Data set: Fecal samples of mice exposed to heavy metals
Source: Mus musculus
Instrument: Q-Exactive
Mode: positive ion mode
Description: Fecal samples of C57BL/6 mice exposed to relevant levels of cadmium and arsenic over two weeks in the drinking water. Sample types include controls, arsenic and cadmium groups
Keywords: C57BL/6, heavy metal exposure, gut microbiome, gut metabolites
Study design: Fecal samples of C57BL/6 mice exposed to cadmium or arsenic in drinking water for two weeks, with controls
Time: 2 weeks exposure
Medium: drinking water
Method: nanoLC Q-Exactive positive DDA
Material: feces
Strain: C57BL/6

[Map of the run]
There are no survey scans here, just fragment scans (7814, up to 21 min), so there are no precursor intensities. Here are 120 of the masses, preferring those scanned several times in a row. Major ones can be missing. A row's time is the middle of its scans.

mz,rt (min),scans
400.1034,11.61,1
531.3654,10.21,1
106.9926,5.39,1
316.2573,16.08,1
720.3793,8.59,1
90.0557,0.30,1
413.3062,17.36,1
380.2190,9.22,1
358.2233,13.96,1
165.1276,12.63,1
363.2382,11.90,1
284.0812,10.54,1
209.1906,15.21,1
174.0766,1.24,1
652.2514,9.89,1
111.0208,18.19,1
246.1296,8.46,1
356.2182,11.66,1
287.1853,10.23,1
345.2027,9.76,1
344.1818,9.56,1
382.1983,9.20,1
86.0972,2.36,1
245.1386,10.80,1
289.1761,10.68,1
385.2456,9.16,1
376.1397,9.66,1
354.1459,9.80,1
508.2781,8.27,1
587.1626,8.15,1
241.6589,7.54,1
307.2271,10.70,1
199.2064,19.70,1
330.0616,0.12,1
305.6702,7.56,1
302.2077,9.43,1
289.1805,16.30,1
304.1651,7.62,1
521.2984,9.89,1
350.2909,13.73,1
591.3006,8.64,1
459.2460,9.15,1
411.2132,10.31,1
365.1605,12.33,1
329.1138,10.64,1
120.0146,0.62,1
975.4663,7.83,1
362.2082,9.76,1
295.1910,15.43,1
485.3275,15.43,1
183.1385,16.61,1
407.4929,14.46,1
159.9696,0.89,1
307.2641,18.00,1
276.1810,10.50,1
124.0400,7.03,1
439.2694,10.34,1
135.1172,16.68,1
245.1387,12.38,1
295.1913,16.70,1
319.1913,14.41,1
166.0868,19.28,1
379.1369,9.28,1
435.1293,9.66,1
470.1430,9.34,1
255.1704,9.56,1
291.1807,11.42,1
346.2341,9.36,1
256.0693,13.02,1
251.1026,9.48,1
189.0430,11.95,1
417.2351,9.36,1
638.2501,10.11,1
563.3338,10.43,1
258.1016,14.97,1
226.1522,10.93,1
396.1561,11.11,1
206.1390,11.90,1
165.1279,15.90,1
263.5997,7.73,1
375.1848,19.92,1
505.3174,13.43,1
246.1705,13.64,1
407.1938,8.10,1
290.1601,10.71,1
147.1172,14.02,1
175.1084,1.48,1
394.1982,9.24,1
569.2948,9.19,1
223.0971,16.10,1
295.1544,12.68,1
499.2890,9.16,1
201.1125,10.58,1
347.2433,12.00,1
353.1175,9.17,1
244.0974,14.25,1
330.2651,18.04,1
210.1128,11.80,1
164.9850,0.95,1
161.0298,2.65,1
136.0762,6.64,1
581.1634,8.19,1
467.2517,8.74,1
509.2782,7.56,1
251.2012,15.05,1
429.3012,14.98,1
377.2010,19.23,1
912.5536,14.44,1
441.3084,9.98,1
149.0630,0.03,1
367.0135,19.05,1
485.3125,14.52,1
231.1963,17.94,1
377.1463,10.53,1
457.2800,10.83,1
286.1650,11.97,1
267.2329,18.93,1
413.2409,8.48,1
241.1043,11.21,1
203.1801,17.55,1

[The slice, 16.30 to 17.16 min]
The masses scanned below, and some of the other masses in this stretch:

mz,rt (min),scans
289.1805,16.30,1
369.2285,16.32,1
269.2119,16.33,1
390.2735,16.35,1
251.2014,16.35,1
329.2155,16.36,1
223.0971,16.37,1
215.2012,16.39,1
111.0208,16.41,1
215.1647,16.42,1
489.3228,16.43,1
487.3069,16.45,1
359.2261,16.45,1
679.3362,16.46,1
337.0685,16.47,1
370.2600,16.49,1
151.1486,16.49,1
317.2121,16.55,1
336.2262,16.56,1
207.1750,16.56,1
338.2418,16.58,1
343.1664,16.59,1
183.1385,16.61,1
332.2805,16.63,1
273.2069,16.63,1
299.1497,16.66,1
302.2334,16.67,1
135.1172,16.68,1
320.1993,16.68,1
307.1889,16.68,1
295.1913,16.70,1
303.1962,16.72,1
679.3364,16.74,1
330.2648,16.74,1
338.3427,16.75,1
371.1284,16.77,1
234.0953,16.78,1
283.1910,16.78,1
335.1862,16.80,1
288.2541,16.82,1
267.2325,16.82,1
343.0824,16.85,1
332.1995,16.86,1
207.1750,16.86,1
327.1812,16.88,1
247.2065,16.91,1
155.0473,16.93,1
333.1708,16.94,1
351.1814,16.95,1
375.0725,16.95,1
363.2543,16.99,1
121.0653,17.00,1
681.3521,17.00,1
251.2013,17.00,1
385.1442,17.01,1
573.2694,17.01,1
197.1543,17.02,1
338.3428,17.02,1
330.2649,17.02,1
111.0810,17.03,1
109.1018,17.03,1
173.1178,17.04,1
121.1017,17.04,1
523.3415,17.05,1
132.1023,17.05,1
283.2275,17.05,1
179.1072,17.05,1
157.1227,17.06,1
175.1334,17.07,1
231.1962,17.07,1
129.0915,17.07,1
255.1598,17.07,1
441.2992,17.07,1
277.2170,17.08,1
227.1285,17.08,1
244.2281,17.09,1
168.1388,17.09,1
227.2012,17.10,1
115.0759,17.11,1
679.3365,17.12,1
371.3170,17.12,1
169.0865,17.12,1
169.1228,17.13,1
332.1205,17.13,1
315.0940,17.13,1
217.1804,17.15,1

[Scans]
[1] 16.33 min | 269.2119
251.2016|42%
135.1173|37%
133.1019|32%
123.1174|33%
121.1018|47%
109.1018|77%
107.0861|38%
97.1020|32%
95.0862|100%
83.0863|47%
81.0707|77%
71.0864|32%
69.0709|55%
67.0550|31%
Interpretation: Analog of FA 16:1; mass difference +13.9793, +O -H2. Formula C16H28O3, [M+H]+. The formula is firmer than the structure.
Annotated peaks: 251.2016: C16H27O2+ (H2O lost); 135.1173: C10H15+; 123.1174: C9H15+; 121.1018: C9H13+; 109.1018: C8H13+; 107.0861: C8H11+; 97.1020: C7H13+; 95.0862: C7H11+; 83.0863: C6H11+; 81.0707: C6H9+; 71.0864: C5H11+; 69.0709: C5H9+; 67.0550: C5H7+

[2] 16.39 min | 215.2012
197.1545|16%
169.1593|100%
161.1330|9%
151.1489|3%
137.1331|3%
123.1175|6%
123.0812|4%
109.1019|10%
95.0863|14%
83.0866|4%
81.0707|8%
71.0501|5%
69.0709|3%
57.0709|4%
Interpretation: Ion C13H27O2+, likely [M+H]+ of C13H26O2; structure open. Estimated probability 0.96.
Annotated peaks: 169.1593: C11H21O+ (C2H6O lost); 109.1019: C8H13+; 95.0863: C7H11+; 81.0707: C6H9+; 71.0501: C4H7O+; 57.0709: C4H9+

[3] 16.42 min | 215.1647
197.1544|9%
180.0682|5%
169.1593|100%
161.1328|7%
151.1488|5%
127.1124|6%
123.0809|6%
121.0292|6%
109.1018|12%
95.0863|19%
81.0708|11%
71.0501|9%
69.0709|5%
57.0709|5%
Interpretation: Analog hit: Sebacic acid | O=C(O)CCCCCCCCC(=O)O | [M+H-H2O]+ | delta +30.0470 | +C2H6. Ion formula C12H23O3+. The link is tentative.
Annotated peaks: 197.1544: C12H21O2+ (H2O lost); 169.1593: C11H21O+ (CH2O2 lost); 161.1328: C12H17+ (3 H2O lost); 151.1488: C11H19+ (CH2O2 + H2O lost); 127.1124: C8H15O+ (C4H8O2 lost); 109.1018: C8H13+; 95.0863: C7H11+; 81.0708: C6H9+; 69.0709: C5H9+

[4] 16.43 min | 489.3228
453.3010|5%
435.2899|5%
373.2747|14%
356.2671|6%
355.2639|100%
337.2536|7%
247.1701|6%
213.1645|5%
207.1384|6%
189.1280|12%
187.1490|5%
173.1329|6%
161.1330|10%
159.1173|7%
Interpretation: Tentative composition C29H45O6+. Estimated probability 0.81.
Annotated peaks: 453.3010: C29H41O4+ (2 H2O lost); 435.2899: C29H39O3+ (3 H2O lost); 373.2747: C24H37O3+; 355.2639: C24H35O2+; 337.2536: C24H33O+; 247.1701: C16H23O2+; 213.1645: C16H21+; 207.1384: C13H19O2+; 189.1280: C13H17O+; 187.1490: C14H19+; 173.1329: C13H17+; 161.1330: C12H17+; 159.1173: C12H15+
Possible structures for C29H44O6 [M+H]+ (probability): CC1(C)CCC2(C(=O)O)CCC3=C(CCC4C3(C)CCC3C4(C)CC(O)C(O)C3(C)C(=O)O)C2C1 (11%); something else (89%)

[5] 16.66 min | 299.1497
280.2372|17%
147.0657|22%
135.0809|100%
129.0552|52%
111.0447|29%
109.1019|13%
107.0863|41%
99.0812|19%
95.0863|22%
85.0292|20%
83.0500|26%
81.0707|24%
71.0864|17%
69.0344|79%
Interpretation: Ranked ion formulas (unconfirmed): C15H23O6+ 0.82. If right, neutral C15H22O6, [M+H]+. If C15H23O6+: fragments: 147.0657 C6H11O4+, 135.0809 C9H11O+, 129.0552 C6H9O3+, 111.0447 C6H7O2+, 109.1019 C8H13+, 107.0863 C8H11+, 99.0812 C6H11O+, 95.0863 C7H11+, 85.0292 C4H5O2+, 83.0500 C5H7O+, 81.0707 C6H9+, 71.0864 C5H11+, 69.0344 C4H5O+.

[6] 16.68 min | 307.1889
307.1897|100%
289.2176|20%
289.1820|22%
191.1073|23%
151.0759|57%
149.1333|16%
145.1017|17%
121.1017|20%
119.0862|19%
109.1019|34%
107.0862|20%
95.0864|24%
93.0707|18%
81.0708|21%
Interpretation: Composition C16H28NaO4+; not identified further. This ion alone may not settle the call. Estimated probability 0.98.
Annotated peaks: 307.1897: precursor; 151.0759: C9H11O2+; 149.1333: C11H17+; 145.1017: C11H13+; 121.1017: C9H13+; 119.0862: C9H11+; 109.1019: C8H13+; 107.0862: C8H11+; 95.0864: C7H11+; 93.0707: C7H9+; 81.0708: C6H9+

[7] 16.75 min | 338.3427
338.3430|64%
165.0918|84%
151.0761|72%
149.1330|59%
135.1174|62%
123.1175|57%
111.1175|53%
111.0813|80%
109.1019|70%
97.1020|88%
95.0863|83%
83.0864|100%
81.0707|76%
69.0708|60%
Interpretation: Ion C22H44NO+, likely [M+H]+ of C22H43NO; structure open. Estimated probability 0.87.
Annotated peaks: 338.3430: precursor; 149.1330: C11H17+; 135.1174: C10H15+; 123.1175: C9H15+; 111.1175: C8H15+; 111.0813: C7H11O+; 109.1019: C8H13+; 97.1020: C7H13+; 95.0863: C7H11+; 83.0864: C6H11+; 81.0707: C6H9+; 69.0708: C5H9+

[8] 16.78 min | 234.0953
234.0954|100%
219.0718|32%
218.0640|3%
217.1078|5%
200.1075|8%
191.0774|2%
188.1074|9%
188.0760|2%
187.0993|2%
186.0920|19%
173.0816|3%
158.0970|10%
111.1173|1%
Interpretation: Ion C13H16NOS+, likely [M+H]+ of C13H15NOS; structure open. Estimated probability 0.86.
Annotated peaks: 234.0954: precursor; 219.0718: C12H13NOS+•; 218.0640: C12H12NOS+ (CH4 lost); 200.1075: C13H14NO+ (H2S lost); 188.1074: C12H14NO+ (CH2S lost); 186.0920: C12H12NO+ (CH4S lost); 158.0970: C11H12N+ (C2H4OS lost)

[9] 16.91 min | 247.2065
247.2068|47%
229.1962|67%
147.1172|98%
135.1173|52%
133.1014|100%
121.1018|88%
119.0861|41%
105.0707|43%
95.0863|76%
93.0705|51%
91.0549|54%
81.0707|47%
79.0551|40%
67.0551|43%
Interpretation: Composition C17H27O+; not identified further. Estimated probability 1.00.
Annotated peaks: 247.2068: precursor; 229.1962: C17H25+ (H2O lost); 147.1172: C11H15+; 135.1173: C10H15+; 133.1014: C10H13+; 121.1018: C9H13+; 119.0861: C9H11+; 105.0707: C8H9+; 95.0863: C7H11+; 93.0705: C7H9+; 91.0549: C7H7+; 81.0707: C6H9+; 79.0551: C6H7+; 67.0551: C5H7+

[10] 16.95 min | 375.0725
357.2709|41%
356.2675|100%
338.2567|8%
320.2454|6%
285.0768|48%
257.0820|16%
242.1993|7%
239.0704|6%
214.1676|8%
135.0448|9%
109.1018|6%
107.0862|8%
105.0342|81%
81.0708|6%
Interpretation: By mass alone: 109.1018 C8H13+, 107.0862 C8H11+, 81.0708 C6H9+.

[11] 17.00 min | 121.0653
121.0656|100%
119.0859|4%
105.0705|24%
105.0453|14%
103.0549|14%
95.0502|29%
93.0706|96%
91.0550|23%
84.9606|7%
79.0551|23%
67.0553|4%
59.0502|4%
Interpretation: Composition C8H9O+; not identified further. Estimated probability 1.00.
Annotated peaks: 121.0656: precursor; 103.0549: C8H7+ (H2O lost); 95.0502: C6H7O+ (C2H2 lost); 93.0706: C7H9+ (CO lost); 91.0550: C7H7+ (CH2O lost); 79.0551: C6H7+ (C2H2O lost); 67.0553: C5H7+ (C3H2O lost)

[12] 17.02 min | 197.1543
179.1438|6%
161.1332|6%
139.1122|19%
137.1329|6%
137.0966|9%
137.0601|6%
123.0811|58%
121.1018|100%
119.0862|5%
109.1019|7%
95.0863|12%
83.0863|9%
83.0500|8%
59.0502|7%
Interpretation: Ion C12H21O2+, likely [M+H]+ of C12H20O2; structure open. Estimated probability 0.77.
Annotated peaks: 179.1438: C12H19O+ (H2O lost); 161.1332: C12H17+ (2 H2O lost); 139.1122: C9H15O+ (C3H6O lost); 137.1329: C10H17+ (C2H4O2 lost); 137.0966: C9H13O+ (C3H8O lost); 123.0811: C8H11O+ (C4H10O lost); 121.1018: C9H13+ (C3H8O2 lost); 119.0862: C9H11+; 109.1019: C8H13+ (C4H8O2 lost); 95.0863: C7H11+; 83.0863: C6H11+; 83.0500: C5H7O+; 59.0502: C3H7O+

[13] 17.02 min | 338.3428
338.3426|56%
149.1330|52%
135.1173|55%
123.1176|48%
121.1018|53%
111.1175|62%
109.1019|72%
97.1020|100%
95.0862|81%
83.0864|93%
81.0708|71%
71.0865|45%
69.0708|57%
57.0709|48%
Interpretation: C22H43NO, seen as [M+H]+: FA 22:1 amide. The chain is known only by its carbons and double bonds.
Annotated peaks: 338.3426: precursor; 149.1330: C11H17+; 135.1173: C10H15+; 123.1176: C9H15+; 121.1018: C9H13+; 111.1175: C8H15+; 109.1019: C8H13+; 97.1020: C7H13+; 95.0862: C7H11+; 83.0864: C6H11+; 81.0708: C6H9+; 71.0865: C5H11+; 69.0708: C5H9+; 57.0709: C4H9+

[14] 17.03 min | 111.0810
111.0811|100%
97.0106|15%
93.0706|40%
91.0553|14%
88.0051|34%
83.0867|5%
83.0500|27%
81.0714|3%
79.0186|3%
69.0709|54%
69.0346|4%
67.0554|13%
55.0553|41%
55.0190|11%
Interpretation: Composition C7H11O+; not identified further. Estimated probability 0.97.
Annotated peaks: 111.0811: precursor; 93.0706: C7H9+ (H2O lost); 83.0867: C6H11+ (CO lost); 83.0500: C5H7O+ (C2H4 lost); 69.0709: C5H9+ (C2H2O lost); 69.0346: C4H5O+ (C3H6 lost); 67.0554: C5H7+ (C2H4O lost); 55.0553: C4H7+ (C3H4O lost); 55.0190: C3H3O+ (C4H8 lost)

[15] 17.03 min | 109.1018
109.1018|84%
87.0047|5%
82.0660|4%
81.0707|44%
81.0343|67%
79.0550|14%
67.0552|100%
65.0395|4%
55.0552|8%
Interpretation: Composition C8H13+; not identified further. Estimated probability 1.00.
Annotated peaks: 109.1018: precursor; 81.0707: C6H9+ (C2H4 lost); 79.0550: C6H7+ (C2H6 lost); 67.0552: C5H7+ (C3H6 lost); 55.0552: C4H7+ (C4H6 lost)

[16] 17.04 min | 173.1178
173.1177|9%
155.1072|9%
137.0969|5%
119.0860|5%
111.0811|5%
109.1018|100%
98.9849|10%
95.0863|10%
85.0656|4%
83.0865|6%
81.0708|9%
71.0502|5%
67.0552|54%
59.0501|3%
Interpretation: Composition C9H17O3+; not identified further. Estimated probability 1.00.
Annotated peaks: 173.1177: precursor; 155.1072: C9H15O2+ (H2O lost); 137.0969: C9H13O+ (2 H2O lost); 119.0860: C9H11+ (3 H2O lost); 111.0811: C7H11O+ (C2H6O2 lost); 109.1018: C8H13+ (CH2O2 + H2O lost); 95.0863: C7H11+ (C2H6O3 lost); 85.0656: C5H9O+ (C4H8O2 lost); 83.0865: C6H11+ (C3H6O3 lost); 81.0708: C6H9+ (C3H8O3 lost); 71.0502: C4H7O+; 67.0552: C5H7+

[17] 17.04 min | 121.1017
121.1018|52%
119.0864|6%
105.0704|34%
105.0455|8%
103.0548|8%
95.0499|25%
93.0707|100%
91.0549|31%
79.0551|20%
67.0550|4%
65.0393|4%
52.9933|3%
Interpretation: Composition C9H13+; not identified further. Estimated probability 1.00.
Annotated peaks: 121.1018: precursor; 105.0704: C8H9+ (CH4 lost); 93.0707: C7H9+ (C2H4 lost); 91.0549: C7H7+ (C2H6 lost); 79.0551: C6H7+ (C3H6 lost); 67.0550: C5H7+ (C4H6 lost)

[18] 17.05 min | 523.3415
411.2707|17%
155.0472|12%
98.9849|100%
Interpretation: Ranked ion formulas (unconfirmed): C31H48NaO5+ 0.14.

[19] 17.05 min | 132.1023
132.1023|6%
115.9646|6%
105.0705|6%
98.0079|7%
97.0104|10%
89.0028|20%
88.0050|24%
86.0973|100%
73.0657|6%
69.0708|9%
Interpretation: Ion C6H14NO2+, likely [M+H]+ of C6H13NO2; structure open. Estimated probability 1.00.
Annotated peaks: 132.1023: precursor; 86.0973: C5H12N+ (CH2O2 lost); 73.0657: C4H9O+ (C2H5NO lost); 69.0708: C5H9+ (CH5NO2 lost)
Possible structures for C6H13NO2 [M+H]+ (probability): Leucine, CC(C)CC(N)C(=O)O (13%); Isoleucine, CCC(C)C(N)C(=O)O (6%); Norleucine, CCCCC(N)C(=O)O (4%); something else (77%)

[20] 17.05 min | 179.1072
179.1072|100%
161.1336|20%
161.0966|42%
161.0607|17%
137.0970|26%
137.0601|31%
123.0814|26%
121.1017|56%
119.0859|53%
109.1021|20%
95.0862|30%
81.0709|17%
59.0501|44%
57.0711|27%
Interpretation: Composition C11H15O2+; not identified further. Estimated probability 1.00.
Annotated peaks: 179.1072: precursor; 161.0966: C11H13O+ (H2O lost); 137.0970: C9H13O+ (C2H2O lost); 137.0601: C8H9O2+ (C3H6 lost); 123.0814: C8H11O+ (C3H4O lost); 121.1017: C9H13+ (C2H2O2 lost); 119.0859: C9H11+ (C2H4O2 lost); 109.1021: C8H13+ (C3H2O2 lost); 95.0862: C7H11+ (C4H4O2 lost); 81.0709: C6H9+ (C5H6O2 lost); 59.0501: C3H7O+; 57.0711: C4H9+

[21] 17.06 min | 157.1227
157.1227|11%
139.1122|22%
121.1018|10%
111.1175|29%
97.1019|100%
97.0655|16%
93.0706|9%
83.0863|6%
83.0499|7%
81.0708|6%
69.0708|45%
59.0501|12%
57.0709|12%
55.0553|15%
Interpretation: Composition C9H17O2+; not identified further. Estimated probability 1.00.
Annotated peaks: 157.1227: precursor; 139.1122: C9H15O+ (H2O lost); 121.1018: C9H13+ (2 H2O lost); 111.1175: C8H15+ (CH2O2 lost); 97.1019: C7H13+ (C2H4O2 lost); 97.0655: C6H9O+ (C3H8O lost); 93.0706: C7H9+; 83.0863: C6H11+ (C3H6O2 lost); 83.0499: C5H7O+ (C4H10O lost); 81.0708: C6H9+ (C3H8O2 lost); 69.0708: C5H9+ (C4H8O2 lost); 59.0501: C3H7O+ (C6H10O lost); 57.0709: C4H9+; 55.0553: C4H7+

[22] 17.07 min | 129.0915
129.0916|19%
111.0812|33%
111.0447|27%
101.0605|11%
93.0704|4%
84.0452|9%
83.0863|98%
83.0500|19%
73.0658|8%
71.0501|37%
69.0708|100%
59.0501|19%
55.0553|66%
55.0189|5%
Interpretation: Ion C7H13O2+, likely [M+H]+ of C7H12O2; structure open. Estimated probability 0.91.
Annotated peaks: 129.0916: precursor; 111.0812: C7H11O+ (H2O lost); 101.0605: C5H9O2+ (C2H4 lost); 93.0704: C7H9+ (2 H2O lost); 83.0863: C6H11+ (CH2O2 lost); 83.0500: C5H7O+ (C2H6O lost); 73.0658: C4H9O+ (C3H4O lost); 71.0501: C4H7O+ (C3H6O lost); 69.0708: C5H9+ (C2H4O2 lost); 59.0501: C3H7O+ (C4H6O lost); 55.0553: C4H7+ (C3H6O2 lost); 55.0189: C3H3O+ (C4H10O lost)

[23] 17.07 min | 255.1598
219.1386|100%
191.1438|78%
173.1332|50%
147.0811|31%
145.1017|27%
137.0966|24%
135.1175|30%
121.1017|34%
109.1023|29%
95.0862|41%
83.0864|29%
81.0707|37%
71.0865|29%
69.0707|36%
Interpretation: Composition C14H23O4+; not identified further. Estimated probability 1.00.
Annotated peaks: 219.1386: C14H19O2+ (2 H2O lost); 191.1438: C13H19O+ (CH2O2 + H2O lost); 173.1332: C13H17+; 145.1017: C11H13+; 137.0966: C9H13O+; 135.1175: C10H15+; 121.1017: C9H13+; 109.1023: C8H13+; 95.0862: C7H11+; 83.0864: C6H11+; 81.0707: C6H9+; 71.0865: C5H11+; 69.0707: C5H9+

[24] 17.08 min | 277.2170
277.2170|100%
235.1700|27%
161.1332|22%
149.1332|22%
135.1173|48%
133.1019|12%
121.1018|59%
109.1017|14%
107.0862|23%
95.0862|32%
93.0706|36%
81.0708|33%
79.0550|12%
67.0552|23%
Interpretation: Composition C18H29O2+; not identified further. Estimated probability 1.00.
Annotated peaks: 277.2170: precursor; 235.1700: C15H23O2+ (C3H6 lost); 161.1332: C12H17+; 149.1332: C11H17+; 135.1173: C10H15+; 133.1019: C10H13+; 121.1018: C9H13+; 109.1017: C8H13+; 107.0862: C8H11+; 95.0862: C7H11+; 93.0706: C7H9+; 81.0708: C6H9+; 79.0550: C6H7+; 67.0552: C5H7+

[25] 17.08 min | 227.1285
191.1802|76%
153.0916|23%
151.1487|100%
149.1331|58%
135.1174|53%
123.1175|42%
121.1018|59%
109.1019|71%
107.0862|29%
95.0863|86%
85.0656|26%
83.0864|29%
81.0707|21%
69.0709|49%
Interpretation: Ion C12H19O4+, likely [M+H]+ of C12H18O4; structure open. Estimated probability 0.93.
Annotated peaks: 153.0916: C9H13O2+ (C3H6O2 lost); 149.1331: C11H17+ (CH2O4 lost); 135.1174: C10H15+ (C2H4O4 lost); 123.1175: C9H15+; 121.1018: C9H13+; 109.1019: C8H13+; 107.0862: C8H11+; 95.0863: C7H11+; 85.0656: C5H9O+; 83.0864: C6H11+; 81.0707: C6H9+; 69.0709: C5H9+

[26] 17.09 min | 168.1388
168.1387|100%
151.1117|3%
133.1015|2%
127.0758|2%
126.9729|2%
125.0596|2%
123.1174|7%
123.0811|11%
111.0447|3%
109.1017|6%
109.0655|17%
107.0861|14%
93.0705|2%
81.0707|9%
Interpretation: Composition C10H18NO+; not identified further. Estimated probability 1.00.
Annotated peaks: 168.1387: precursor; 151.1117: C10H15O+ (NH3 lost); 133.1015: C10H13+ (H2O + NH3 lost); 123.1174: C9H15+ (CH3NO lost); 123.0811: C8H11O+ (C2H7N lost); 109.1017: C8H13+ (C2H5NO lost); 109.0655: C7H9O+ (C3H9N lost); 107.0861: C8H11+ (C2H7NO lost); 93.0705: C7H9+ (C3H9NO lost); 81.0707: C6H9+ (C4H9NO lost)
Possible structures (probability): Carvone, C=C(C)C1CC=C(C)C(=O)C1 as [M+NH4]+ (9%); 3,7-dimethylocta-2,6-dienamide, CC(C)=CCCC(C)=CC(N)=O as [M+H]+ (3%); something else (88%)

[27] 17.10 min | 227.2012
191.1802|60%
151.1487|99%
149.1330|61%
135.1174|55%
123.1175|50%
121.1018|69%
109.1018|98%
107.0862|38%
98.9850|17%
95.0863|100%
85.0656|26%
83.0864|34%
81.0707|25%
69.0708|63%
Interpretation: Composition C14H27O2+; not identified further. Estimated probability 1.00.
Annotated peaks: 191.1802: C14H23+ (2 H2O lost); 151.1487: C11H19+ (C3H8O2 lost); 149.1330: C11H17+; 123.1175: C9H15+; 121.1018: C9H13+; 109.1018: C8H13+; 107.0862: C8H11+; 95.0863: C7H11+; 85.0656: C5H9O+; 83.0864: C6H11+; 81.0707: C6H9+; 69.0708: C5H9+

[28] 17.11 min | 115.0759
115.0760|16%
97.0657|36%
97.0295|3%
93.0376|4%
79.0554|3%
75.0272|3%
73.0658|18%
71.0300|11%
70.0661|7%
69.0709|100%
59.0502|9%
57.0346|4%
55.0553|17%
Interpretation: Ion C6H11O2+, likely [M+H]+ of C6H10O2; structure open. Estimated probability 0.98.
Annotated peaks: 115.0760: precursor; 97.0657: C6H9O+ (H2O lost); 73.0658: C4H9O+ (C2H2O lost); 69.0709: C5H9+ (CH2O2 lost); 59.0502: C3H7O+ (C3H4O lost); 57.0346: C3H5O+ (C3H6O lost); 55.0553: C4H7+ (C2H4O2 lost)

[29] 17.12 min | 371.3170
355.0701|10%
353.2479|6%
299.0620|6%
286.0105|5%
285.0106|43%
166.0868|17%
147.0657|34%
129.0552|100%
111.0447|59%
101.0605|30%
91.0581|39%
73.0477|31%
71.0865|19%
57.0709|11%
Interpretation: [M+H]+ of C22H42O4; probably Di(2-ethylhexyl) adipate, CCCCC(CC)COC(=O)CCCCC(=O)OCC(CC)CCCC or a near isomer. Estimated probability 0.77.
Annotated peaks: 147.0657: C6H11O4+; 129.0552: C6H9O3+; 111.0447: C6H7O2+; 101.0605: C5H9O2+; 71.0865: C5H11+; 57.0709: C4H9+
Possible structures for C22H42O4 [M+H]+ (probability): Di(2-ethylhexyl) adipate, CCCCC(CC)COC(=O)CCCCC(=O)OCC(CC)CCCC (30%); Dioctyl adipate, CCCCCCCCOC(=O)CCCCC(=O)OCCCCCCCC (13%); something else (57%)

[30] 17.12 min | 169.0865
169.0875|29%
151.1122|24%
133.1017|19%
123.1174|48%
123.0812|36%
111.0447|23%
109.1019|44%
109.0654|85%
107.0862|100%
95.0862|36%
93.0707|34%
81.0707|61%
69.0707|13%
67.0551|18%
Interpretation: Composition C9H13O3+; not identified further. Estimated probability 0.99.
Annotated peaks: 169.0875: precursor; 123.0812: C8H11O+ (CH2O2 lost); 111.0447: C6H7O2+ (C3H6O lost); 109.0654: C7H9O+ (C2H4O2 lost); 107.0862: C8H11+ (CH2O3 lost); 95.0862: C7H11+ (C2H2O3 lost); 93.0707: C7H9+ (C2H4O3 lost); 81.0707: C6H9+ (C3H4O3 lost); 69.0707: C5H9+; 67.0551: C5H7+

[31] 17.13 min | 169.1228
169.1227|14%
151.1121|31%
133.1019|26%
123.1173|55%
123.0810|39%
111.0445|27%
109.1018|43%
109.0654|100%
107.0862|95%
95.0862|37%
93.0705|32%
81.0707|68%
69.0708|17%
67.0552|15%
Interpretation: Composition C10H17O2+; not identified further. Estimated probability 1.00.
Annotated peaks: 169.1227: precursor; 151.1121: C10H15O+ (H2O lost); 133.1019: C10H13+ (2 H2O lost); 123.1173: C9H15+ (CH2O2 lost); 123.0810: C8H11O+ (C2H6O lost); 111.0445: C6H7O2+ (C4H10 lost); 109.1018: C8H13+ (C2H4O2 lost); 109.0654: C7H9O+ (C3H8O lost); 107.0862: C8H11+ (C2H6O2 lost); 95.0862: C7H11+ (C3H6O2 lost); 93.0705: C7H9+ (C3H8O2 lost); 81.0707: C6H9+ (C4H8O2 lost); 69.0708: C5H9+; 67.0552: C5H7+

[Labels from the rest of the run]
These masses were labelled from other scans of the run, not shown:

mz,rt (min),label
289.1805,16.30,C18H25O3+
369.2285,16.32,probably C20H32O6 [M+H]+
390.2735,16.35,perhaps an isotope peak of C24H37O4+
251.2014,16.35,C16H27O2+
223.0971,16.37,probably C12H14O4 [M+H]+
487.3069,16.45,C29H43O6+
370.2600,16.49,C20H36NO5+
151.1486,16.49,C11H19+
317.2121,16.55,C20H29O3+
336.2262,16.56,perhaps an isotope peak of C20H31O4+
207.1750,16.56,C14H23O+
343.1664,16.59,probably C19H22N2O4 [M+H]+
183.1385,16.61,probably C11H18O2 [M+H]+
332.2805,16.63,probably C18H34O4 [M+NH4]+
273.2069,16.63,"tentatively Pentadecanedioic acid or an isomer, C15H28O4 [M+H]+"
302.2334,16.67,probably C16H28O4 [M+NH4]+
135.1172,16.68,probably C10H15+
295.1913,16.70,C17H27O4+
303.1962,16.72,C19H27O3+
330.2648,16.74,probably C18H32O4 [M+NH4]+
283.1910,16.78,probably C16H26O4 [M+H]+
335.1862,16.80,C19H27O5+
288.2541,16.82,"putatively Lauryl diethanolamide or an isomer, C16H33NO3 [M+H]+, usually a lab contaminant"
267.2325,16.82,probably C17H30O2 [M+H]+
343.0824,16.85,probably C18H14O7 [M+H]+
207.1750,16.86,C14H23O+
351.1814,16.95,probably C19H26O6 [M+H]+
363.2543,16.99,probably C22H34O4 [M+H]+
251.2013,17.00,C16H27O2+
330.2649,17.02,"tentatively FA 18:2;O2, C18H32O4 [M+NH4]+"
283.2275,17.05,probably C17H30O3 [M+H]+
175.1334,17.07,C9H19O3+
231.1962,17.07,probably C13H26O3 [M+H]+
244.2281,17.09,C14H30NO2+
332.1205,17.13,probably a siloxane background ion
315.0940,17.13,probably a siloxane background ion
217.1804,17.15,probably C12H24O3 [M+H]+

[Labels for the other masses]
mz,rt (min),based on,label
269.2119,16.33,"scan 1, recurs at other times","probably C16H28O3 [M+H]+ (perhaps background, or a peak's tail)"
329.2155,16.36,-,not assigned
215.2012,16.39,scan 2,probably C13H26O2 [M+H]+
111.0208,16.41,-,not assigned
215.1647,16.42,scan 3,C12H23O3+
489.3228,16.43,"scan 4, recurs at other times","tentatively C29H45O6+ (perhaps background, or a peak's tail)"
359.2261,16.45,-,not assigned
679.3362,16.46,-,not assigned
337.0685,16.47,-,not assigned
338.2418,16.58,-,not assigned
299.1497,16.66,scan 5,not assigned
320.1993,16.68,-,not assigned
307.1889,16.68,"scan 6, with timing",probably [M+Na]+ of the molecule that gives 302.2334 (C16H28O4)
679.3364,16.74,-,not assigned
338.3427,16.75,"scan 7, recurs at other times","probably C22H43NO [M+H]+ (perhaps background, or a peak's tail)"
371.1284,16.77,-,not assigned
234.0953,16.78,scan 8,probably C13H15NOS [M+H]+
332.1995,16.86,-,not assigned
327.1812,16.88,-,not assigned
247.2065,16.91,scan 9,C17H27O+
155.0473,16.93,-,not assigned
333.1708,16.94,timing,probably [M+H-H2O]+ of the molecule that gives 351.1814 (C19H26O6)
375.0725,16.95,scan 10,not assigned
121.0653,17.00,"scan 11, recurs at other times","C8H9O+ (perhaps background, or a peak's tail)"
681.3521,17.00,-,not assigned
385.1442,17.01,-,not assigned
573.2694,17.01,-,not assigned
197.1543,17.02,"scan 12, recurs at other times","probably C12H20O2 [M+H]+ (perhaps background, or a peak's tail)"
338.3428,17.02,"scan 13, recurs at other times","putatively FA 22:1 amide, C22H43NO [M+H]+, usually a lab contaminant (perhaps background, or a peak's tail)"
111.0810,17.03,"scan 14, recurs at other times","C7H11O+ (perhaps background, or a peak's tail)"
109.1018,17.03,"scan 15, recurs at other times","C8H13+ (perhaps background, or a peak's tail)"
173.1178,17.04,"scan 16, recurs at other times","C9H17O3+ (perhaps background, or a peak's tail)"
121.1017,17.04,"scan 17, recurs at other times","C9H13+ (perhaps background, or a peak's tail)"
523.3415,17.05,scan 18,not assigned
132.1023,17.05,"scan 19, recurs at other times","probably C6H13NO2 [M+H]+ (perhaps background, or a peak's tail)"
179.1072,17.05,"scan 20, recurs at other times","C11H15O2+ (perhaps background, or a peak's tail)"
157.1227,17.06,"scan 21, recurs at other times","C9H17O2+ (perhaps background, or a peak's tail)"
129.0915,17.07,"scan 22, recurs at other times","probably C7H12O2 [M+H]+ (perhaps background, or a peak's tail)"
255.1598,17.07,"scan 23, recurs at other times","C14H23O4+ (perhaps background, or a peak's tail)"
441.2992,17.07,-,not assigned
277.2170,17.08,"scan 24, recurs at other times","C18H29O2+ (perhaps background, or a peak's tail)"
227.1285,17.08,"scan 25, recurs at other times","probably C12H18O4 [M+H]+ (perhaps background, or a peak's tail)"
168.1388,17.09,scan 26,C10H18NO+
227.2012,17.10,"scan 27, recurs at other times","C14H27O2+ (perhaps background, or a peak's tail)"
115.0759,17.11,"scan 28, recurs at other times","probably C6H10O2 [M+H]+ (perhaps background, or a peak's tail)"
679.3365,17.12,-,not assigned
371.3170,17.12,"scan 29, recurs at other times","likely Di(2-ethylhexyl) adipate or an isomer, C22H42O4 [M+H]+, usually a lab contaminant (perhaps background, or a peak's tail)"
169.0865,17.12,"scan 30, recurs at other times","C9H13O3+ (perhaps background, or a peak's tail)"
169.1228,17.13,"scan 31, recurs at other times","C10H17O2+ (perhaps background, or a peak's tail)"

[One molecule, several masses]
- At 16.67 min, 2 masses probably come from one molecule, C16H28O4: 302.2334 [M+NH4]+ and 307.1889 [M+Na]+.
- At 16.95 min, 2 masses probably come from one molecule, C19H26O6: 351.1814 [M+H]+ and 333.1708 [M+H-H2O]+.